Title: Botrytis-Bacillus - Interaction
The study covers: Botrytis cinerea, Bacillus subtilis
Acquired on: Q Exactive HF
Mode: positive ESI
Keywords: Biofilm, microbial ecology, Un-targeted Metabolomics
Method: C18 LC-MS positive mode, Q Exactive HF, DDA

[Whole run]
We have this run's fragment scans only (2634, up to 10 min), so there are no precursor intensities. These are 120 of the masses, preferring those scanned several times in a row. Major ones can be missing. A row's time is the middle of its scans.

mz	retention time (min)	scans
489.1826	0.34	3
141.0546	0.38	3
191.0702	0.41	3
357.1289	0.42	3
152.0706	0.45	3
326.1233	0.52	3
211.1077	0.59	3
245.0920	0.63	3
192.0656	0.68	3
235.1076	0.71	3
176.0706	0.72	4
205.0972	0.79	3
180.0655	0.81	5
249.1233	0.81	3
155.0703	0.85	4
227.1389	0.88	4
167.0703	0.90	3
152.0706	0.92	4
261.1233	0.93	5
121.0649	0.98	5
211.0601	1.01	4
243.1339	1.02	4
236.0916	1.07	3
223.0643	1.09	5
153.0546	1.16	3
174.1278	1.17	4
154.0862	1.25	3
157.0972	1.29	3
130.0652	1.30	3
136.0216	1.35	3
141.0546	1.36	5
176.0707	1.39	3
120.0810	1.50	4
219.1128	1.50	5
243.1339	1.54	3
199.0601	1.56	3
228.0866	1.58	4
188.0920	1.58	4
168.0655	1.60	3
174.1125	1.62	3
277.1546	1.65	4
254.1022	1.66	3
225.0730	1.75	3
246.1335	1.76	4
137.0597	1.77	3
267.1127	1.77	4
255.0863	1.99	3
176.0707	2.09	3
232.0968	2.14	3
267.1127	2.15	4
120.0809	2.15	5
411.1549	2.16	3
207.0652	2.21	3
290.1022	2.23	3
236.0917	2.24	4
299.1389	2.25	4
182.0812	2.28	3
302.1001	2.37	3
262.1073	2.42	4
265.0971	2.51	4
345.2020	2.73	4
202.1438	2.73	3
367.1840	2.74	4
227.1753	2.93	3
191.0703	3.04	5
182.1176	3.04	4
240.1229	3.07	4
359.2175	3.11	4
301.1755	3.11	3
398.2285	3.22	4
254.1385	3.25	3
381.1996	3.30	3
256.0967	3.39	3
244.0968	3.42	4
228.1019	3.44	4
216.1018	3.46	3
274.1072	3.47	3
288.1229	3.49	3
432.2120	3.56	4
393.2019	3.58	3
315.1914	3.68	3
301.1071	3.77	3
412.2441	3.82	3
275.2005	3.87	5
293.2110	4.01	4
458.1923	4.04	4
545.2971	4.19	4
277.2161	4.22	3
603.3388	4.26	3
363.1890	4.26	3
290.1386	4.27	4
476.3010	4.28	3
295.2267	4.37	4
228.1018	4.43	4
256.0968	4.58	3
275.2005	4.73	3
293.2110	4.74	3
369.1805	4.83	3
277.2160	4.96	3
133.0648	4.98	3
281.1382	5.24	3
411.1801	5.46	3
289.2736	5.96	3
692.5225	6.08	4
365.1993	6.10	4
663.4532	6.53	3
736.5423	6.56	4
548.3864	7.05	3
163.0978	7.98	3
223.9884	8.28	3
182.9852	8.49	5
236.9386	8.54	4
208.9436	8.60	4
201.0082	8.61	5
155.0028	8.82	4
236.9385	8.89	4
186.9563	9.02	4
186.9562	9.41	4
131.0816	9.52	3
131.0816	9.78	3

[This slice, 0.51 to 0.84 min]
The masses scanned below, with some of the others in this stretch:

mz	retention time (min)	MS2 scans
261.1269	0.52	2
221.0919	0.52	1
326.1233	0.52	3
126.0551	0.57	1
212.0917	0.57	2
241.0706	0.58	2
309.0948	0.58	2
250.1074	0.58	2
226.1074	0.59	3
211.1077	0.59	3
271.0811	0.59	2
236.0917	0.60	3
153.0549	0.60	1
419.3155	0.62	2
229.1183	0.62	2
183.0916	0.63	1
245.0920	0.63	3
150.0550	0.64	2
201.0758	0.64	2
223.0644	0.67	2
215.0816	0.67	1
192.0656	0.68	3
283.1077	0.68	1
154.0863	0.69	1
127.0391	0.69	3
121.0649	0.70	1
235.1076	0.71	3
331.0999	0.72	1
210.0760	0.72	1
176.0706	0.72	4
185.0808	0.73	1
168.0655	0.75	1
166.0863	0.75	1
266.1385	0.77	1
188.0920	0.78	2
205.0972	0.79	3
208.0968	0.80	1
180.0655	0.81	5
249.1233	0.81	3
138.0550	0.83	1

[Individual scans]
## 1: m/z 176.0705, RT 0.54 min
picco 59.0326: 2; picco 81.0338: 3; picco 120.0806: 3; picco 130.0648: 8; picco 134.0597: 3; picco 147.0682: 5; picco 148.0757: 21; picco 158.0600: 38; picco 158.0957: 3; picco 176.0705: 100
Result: Likely formula C10H9NO2 ([M+H]+, ion C10H10NO2+).
Peaks: 81.0338 C5H5O+ (loss of C5H5NO) | 120.0806 C8H10N+ (loss of C2O2) | 130.0648 C9H8N+ (loss of CH2O2) | 134.0597 C8H8NO+ (loss of C2H2O) | 147.0682 C9H9NO+• | 148.0757 C9H10NO+ (loss of CO) | 158.0600 C10H8NO+ (loss of H2O) | 176.0705 precursor

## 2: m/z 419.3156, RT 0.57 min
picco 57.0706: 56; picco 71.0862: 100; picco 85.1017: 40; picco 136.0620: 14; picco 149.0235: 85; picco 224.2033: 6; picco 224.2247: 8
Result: Likely formula C26H42O4 ([M+H]+, ion C26H43O4+).
Peaks: 57.0706 C4H9+ | 71.0862 C5H11+ | 85.1017 C6H13+ | 149.0235 C8H5O3+

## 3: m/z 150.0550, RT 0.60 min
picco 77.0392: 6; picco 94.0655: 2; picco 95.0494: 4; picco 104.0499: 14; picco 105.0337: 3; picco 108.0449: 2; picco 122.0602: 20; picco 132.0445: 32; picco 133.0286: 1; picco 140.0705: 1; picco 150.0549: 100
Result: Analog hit: Jineol | Oc1cnc2c(O)cccc2c1 | [M+H]+ | delta -12.0000 | -C. Likely C8H7NO2, observed as [M+H]+. The scaffold is a hypothesis.
Peaks: 77.0392 C6H5+ (loss of C2H3NO2) | 94.0655 C6H8N+ (loss of C2O2) | 95.0494 C6H7O+ (loss of C2HNO) | 104.0499 C7H6N+ (loss of CH2O2) | 105.0337 C7H5O+ (loss of CH3NO) | 122.0602 C7H8NO+ (loss of CO) | 132.0445 C8H6NO+ (loss of H2O) | 150.0549 precursor

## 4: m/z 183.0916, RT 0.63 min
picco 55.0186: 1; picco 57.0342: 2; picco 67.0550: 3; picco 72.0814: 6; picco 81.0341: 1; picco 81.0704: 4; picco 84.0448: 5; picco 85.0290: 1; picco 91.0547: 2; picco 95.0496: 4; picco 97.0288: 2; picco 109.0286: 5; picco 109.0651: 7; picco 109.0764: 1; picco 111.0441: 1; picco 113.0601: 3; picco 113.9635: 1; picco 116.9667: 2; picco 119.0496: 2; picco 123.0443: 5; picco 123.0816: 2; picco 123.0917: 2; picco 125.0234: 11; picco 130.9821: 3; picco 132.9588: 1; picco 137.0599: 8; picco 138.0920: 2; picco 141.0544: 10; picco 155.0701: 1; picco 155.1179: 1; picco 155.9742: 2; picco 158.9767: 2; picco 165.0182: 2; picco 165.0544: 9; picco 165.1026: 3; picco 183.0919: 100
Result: Small ions: 109.0764 C6H9N2+, 91.0547 C7H7+, 81.0704 C6H9+, 72.0814 C4H10N+. Commonly read as 91.0547 (benzyl or tropylium), though other structures fit. No confident formula. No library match.

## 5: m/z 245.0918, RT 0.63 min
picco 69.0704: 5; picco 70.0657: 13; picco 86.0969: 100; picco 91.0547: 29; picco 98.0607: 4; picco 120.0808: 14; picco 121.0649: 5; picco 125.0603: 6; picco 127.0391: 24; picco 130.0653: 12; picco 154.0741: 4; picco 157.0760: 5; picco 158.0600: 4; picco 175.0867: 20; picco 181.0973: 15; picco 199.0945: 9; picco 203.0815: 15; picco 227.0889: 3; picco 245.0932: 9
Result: Ion formula C13H13N2O3+; adduct and structure open. Possibly formed in the source.
Peaks: 69.0704 C5H9+ | 70.0657 C4H8N+ | 91.0547 C7H7+ | 98.0607 C5H8NO+ | 120.0808 C8H10N+ | 121.0649 C8H9O+ | 125.0603 C7H9O2+ | 127.0391 C6H7O3+ | 130.0653 C9H8N+ | 157.0760 C10H9N2+ (loss of C3H4O3) | 158.0600 C10H8NO+ (loss of C3H5NO2) | 175.0867 C10H11N2O+ (loss of C3H2O2) | 203.0815 C11H11N2O2+ (loss of C2H2O) | 245.0932 precursor

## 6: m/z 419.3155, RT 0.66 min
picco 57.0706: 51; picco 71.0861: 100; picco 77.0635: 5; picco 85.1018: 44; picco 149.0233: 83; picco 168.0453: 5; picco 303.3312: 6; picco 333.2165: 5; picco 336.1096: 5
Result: Likely formula C26H42O4 ([M+H]+, ion C26H43O4+). Class: Benzene and substituted derivatives.
Peaks: 57.0706 C4H9+ | 71.0861 C5H11+ | 85.1018 C6H13+ | 149.0233 C8H5O3+

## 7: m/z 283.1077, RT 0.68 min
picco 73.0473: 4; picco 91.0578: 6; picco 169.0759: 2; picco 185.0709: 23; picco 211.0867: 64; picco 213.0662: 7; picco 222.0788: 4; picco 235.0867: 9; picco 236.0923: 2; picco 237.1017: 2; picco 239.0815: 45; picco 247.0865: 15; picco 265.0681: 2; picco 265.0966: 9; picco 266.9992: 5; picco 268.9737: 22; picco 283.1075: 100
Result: Likely formula C16H14N2O3 ([M+H]+, ion C16H15N2O3+).
Peaks: 185.0709 C11H9N2O+ (loss of C5H6O2) | 211.0867 C13H11N2O+ (loss of C3H4O2) | 213.0662 C12H9N2O2+ (loss of C4H6O) | 235.0867 C15H11N2O+ (loss of CH4O2) | 239.0815 C14H11N2O2+ (loss of C2H4O) | 247.0865 C16H11N2O+ (loss of 2 H2O) | 283.1075 precursor

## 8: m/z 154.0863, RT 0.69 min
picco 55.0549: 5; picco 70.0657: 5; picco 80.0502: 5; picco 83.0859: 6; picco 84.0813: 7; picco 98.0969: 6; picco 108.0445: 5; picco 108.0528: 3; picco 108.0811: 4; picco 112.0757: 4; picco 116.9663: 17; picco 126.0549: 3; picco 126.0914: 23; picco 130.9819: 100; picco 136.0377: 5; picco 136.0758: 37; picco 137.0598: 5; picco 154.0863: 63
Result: Ion formula C8H12NO2+; adduct and structure open.

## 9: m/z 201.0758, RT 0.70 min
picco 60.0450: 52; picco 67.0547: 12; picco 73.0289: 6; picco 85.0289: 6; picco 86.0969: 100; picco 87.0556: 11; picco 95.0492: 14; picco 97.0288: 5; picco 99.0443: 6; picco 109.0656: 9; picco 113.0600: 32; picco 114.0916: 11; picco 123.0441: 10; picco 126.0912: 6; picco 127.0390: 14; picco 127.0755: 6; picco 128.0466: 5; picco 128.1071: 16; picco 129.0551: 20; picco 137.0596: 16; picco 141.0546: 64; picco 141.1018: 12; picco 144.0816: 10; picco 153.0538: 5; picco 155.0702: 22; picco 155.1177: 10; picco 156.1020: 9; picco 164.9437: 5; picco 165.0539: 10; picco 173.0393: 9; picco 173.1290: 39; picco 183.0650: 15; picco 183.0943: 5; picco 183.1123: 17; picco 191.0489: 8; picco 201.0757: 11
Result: Mass differences fit H2O to 183.0650, CH2O2 to 155.0702, C2H4O2 to 141.0546, CH2O2 + H2O to 137.0596. Small ions: 155.0702 C8H11O3+, 141.0546 C7H9O3+, 129.0551 C6H9O3+, 127.0755 C7H11O2+, 127.0390 C6H7O3+, 123.0441 C7H7O2+, 113.0600 C6H9O2+, 99.0443 C5H7O2+, 97.0288 C5H5O2+, 95.0492 C6H7O+, 85.0289 C4H5O2+, 73.0289 C3H5O2+, 67.0547 C5H7+. No confident formula. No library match.

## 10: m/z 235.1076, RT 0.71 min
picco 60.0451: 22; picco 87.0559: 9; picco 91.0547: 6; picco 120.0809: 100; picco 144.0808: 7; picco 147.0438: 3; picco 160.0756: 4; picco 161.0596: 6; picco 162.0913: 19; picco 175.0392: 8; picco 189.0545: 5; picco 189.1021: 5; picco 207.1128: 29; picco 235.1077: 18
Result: [M+H]+ of C12H14N2O3; a weak lead is CYCLO(-PHE-SER), O=C1NC(Cc2ccccc2)C(=O)NC1CO or something close to it. Class: Carboxylic acids and derivatives.
Peaks: 60.0451 C2H6NO+ | 87.0559 C3H7N2O+ | 91.0547 C7H7+ | 120.0809 C8H10N+ | 144.0808 C10H10N+ (loss of C2H5NO3) | 160.0756 C10H10NO+ (loss of C2H5NO2) | 161.0596 C10H9O2+ (loss of C2H6N2O) | 162.0913 C10H12NO+ (loss of C2H3NO2) | 175.0392 C10H7O3+ (loss of C2H8N2) | 189.0545 C11H9O3+ (loss of CH6N2) | 189.1021 C11H13N2O+ (loss of CH2O2) | 207.1128 C11H15N2O2+ (loss of CO) | 235.1077 precursor

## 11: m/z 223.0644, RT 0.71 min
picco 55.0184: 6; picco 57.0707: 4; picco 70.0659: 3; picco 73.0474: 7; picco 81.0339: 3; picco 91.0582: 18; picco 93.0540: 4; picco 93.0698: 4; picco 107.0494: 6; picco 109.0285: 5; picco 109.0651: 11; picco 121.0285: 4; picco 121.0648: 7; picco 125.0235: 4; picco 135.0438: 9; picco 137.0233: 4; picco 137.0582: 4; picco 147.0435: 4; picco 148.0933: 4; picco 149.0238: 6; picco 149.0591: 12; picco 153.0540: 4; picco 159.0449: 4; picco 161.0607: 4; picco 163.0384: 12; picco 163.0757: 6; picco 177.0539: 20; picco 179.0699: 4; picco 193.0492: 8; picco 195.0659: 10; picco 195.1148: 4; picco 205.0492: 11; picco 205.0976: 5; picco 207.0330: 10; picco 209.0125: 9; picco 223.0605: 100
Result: Small ions: 121.0648 C8H9O+, 109.0651 C7H9O+, 107.0494 C7H7O+, 93.0698 C7H9+, 81.0339 C5H5O+, 55.0184 C3H3O+. No confident formula. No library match.

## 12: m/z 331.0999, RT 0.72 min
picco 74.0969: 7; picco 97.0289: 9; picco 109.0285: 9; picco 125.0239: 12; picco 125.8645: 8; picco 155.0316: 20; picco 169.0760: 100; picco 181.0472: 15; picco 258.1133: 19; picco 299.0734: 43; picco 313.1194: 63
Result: Mass differences fit CH4O to 299.0734. Small ions: 125.0239 C6H5O3+, 109.0285 C6H5O2+, 97.0289 C5H5O2+, 74.0969 C4H12N+. No confident formula. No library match.

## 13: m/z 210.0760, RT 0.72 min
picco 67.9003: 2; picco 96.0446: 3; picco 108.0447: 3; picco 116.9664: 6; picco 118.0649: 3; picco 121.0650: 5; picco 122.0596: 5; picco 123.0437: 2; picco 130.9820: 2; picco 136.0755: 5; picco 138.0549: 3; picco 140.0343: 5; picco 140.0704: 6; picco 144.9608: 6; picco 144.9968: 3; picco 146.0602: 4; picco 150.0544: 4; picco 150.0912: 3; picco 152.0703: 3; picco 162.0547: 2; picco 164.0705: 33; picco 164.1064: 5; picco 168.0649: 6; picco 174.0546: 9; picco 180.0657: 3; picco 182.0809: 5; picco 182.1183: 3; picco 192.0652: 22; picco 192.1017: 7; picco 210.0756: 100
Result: Likely formula C10H11NO4 ([M+H]+, ion C10H12NO4+).
Peaks: 96.0446 C5H6NO+ | 108.0447 C6H6NO+ | 118.0649 C8H8N+ (loss of C2H4O4) | 121.0650 C8H9O+ (loss of C2H3NO3) | 122.0596 C7H8NO+ (loss of C3H4O3) | 123.0437 C7H7O2+ (loss of C3H5NO2) | 136.0755 C8H10NO+ (loss of C2H2O3) | 138.0549 C7H8NO2+ (loss of C3H4O2) | 140.0343 C6H6NO3+ (loss of C4H6O) | 140.0704 C7H10NO2+ (loss of C3H2O2) | 146.0602 C9H8NO+ (loss of CH2O2 + H2O) | 150.0544 C8H8NO2+ (loss of C2H4O2) | 152.0703 C8H10NO2+ (loss of C2H2O2) | 162.0547 C9H8NO2+ (loss of CH4O2) | 164.0705 C9H10NO2+ (loss of CH2O2) | 174.0546 C10H8NO2+ (loss of 2 H2O) | 180.0657 C9H10NO3+ (loss of CH2O) | 182.0809 C9H12NO3+ (loss of CO) | 192.0652 C10H10NO3+ (loss of H2O) | 210.0756 precursor

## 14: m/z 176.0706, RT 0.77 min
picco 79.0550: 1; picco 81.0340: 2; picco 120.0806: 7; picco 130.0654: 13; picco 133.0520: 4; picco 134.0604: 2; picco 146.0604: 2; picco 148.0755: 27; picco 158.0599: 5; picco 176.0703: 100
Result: Likely formula C10H9NO2 ([M+H]+, ion C10H10NO2+).
Peaks: 79.0550 C6H7+ (loss of C4H3NO2) | 81.0340 C5H5O+ (loss of C5H5NO) | 120.0806 C8H10N+ (loss of C2O2) | 130.0654 C9H8N+ (loss of CH2O2) | 133.0520 C8H7NO+• | 134.0604 C8H8NO+ (loss of C2H2O) | 146.0604 C9H8NO+ (loss of CH2O) | 148.0755 C9H10NO+ (loss of CO) | 158.0599 C10H8NO+ (loss of H2O) | 176.0703 precursor

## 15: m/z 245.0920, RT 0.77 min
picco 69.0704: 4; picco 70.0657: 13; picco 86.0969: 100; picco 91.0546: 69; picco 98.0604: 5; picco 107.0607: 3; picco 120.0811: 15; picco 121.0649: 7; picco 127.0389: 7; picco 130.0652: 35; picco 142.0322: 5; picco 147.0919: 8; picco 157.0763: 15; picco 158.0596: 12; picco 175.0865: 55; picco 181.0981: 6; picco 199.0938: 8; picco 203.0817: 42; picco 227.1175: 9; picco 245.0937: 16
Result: Ion formula C13H13N2O3+; adduct and structure open. Possibly formed in the source.
Peaks: 70.0657 C4H8N+ | 91.0546 C7H7+ | 98.0604 C5H8NO+ | 120.0811 C8H10N+ | 121.0649 C8H9O+ | 127.0389 C6H7O3+ | 130.0652 C9H8N+ | 147.0919 C9H11N2+ (loss of C4H2O3) | 157.0763 C10H9N2+ (loss of C3H4O3) | 158.0596 C10H8NO+ (loss of C3H5NO2) | 175.0865 C10H11N2O+ (loss of C3H2O2) | 203.0817 C11H11N2O2+ (loss of C2H2O) | 245.0937 precursor

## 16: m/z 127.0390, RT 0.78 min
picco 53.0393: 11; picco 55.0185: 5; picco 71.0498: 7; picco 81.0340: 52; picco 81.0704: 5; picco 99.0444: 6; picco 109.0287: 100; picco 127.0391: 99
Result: Ion formula C6H7O3+; adduct and structure open.
Peaks: 53.0393 C4H5+ (loss of C2H2O3) | 55.0185 C3H3O+ (loss of C3H4O2) | 71.0498 C4H7O+ (loss of C2O2) | 81.0340 C5H5O+ (loss of CH2O2) | 99.0444 C5H7O2+ (loss of CO) | 109.0287 C6H5O2+ (loss of H2O) | 127.0391 precursor

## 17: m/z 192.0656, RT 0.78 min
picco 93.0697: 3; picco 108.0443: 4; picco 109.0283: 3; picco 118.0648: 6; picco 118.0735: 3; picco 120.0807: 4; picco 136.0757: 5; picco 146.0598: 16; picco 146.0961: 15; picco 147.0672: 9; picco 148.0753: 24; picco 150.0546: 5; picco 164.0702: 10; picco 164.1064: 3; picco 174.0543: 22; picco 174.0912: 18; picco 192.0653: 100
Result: Comes out with scan 13, and the two masses fit one molecule, C10H11NO4, as [M+H]+ there and [M+H-H2O]+ here. So this ion is probably C10H10NO3+.
Peaks: 93.0697 C7H9+ (loss of C3HNO3) | 108.0443 C6H6NO+ (loss of C4H4O2) | 109.0283 C6H5O2+ (loss of C4H5NO) | 118.0648 C8H8N+ (loss of C2H2O3) | 120.0807 C8H10N+ (loss of C2O3) | 136.0757 C8H10NO+ (loss of C2O2) | 146.0598 C9H8NO+ (loss of CH2O2) | 148.0753 C9H10NO+ (loss of CO2) | 150.0546 C8H8NO2+ (loss of C2H2O) | 164.0702 C9H10NO2+ (loss of CO) | 192.0653 precursor

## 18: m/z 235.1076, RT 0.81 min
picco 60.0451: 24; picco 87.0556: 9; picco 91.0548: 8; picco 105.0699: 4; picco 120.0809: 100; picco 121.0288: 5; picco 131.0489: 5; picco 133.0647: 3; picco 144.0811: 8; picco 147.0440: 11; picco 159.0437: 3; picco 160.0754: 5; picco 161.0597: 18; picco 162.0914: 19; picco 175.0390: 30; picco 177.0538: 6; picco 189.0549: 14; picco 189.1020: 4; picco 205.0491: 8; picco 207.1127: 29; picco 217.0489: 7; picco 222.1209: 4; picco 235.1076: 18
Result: Likely formula C12H14N2O3 ([M+H]+, ion C12H15N2O3+). Class: Carboxylic acids and derivatives.
Peaks: 60.0451 C2H6NO+ | 87.0556 C3H7N2O+ | 91.0548 C7H7+ | 105.0699 C8H9+ | 120.0809 C8H10N+ | 121.0288 C7H5O2+ | 131.0489 C9H7O+ | 144.0811 C10H10N+ (loss of C2H5NO3) | 147.0440 C9H7O2+ (loss of C3H8N2O) | 160.0754 C10H10NO+ (loss of C2H5NO2) | 161.0597 C10H9O2+ (loss of C2H6N2O) | 162.0914 C10H12NO+ (loss of C2H3NO2) | 175.0390 C10H7O3+ (loss of C2H8N2) | 189.0549 C11H9O3+ (loss of CH6N2) | 207.1127 C11H15N2O2+ (loss of CO) | 235.1076 precursor
Ranked candidates: 44% CYCLO(-PHE-SER), O=C1NC(Cc2ccccc2)C(=O)NC1CO as [M+H]+ | 7% Ser-phe, NC(CO)C(=O)NC(Cc1ccccc1)C(=O)O as [M+H-H2O]+ | 49% not listed

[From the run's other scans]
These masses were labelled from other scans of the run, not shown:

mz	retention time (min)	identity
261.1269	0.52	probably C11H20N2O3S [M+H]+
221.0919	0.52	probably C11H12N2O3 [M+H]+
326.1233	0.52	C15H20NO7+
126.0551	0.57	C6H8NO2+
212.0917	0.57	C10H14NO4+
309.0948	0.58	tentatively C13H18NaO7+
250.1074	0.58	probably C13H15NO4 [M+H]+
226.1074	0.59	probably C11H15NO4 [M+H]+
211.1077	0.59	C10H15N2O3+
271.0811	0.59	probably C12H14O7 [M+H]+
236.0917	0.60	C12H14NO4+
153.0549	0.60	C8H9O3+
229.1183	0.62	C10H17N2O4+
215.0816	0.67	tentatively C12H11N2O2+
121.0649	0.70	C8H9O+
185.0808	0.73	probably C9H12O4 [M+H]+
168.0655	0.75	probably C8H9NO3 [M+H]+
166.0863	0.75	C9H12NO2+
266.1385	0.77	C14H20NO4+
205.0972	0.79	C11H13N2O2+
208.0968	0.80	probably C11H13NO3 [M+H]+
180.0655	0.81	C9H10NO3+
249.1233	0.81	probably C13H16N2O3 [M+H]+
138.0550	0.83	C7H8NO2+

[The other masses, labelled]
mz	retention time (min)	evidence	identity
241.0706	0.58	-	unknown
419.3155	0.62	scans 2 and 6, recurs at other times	probably C26H42O4 [M+H]+ (perhaps background, or a peak's tail)
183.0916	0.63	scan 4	unknown
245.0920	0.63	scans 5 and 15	C13H13N2O3+
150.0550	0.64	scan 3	probably C8H7NO2 [M+H]+
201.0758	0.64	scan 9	unknown
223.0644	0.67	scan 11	unknown
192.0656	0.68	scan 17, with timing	probably [M+H-H2O]+ of the molecule that gives 210.0760 (C10H11NO4)
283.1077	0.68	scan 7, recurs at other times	probably C16H14N2O3 [M+H]+ (perhaps background, or a peak's tail)
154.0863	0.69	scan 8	probably C8H12NO2+
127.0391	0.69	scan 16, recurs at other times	C6H7O3+ (perhaps background, or a peak's tail)
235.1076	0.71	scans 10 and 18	tentatively CYCLO(-PHE-SER) or an isomer, C12H14N2O3 [M+H]+
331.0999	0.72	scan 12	unknown
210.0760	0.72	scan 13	probably C10H11NO4 [M+H]+
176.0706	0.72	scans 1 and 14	probably C10H9NO2 [M+H]+
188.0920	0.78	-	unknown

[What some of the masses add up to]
- At 0.72 min, 2 masses probably come from one molecule, C10H11NO4: 210.0760 [M+H]+ and 192.0656 [M+H-H2O]+.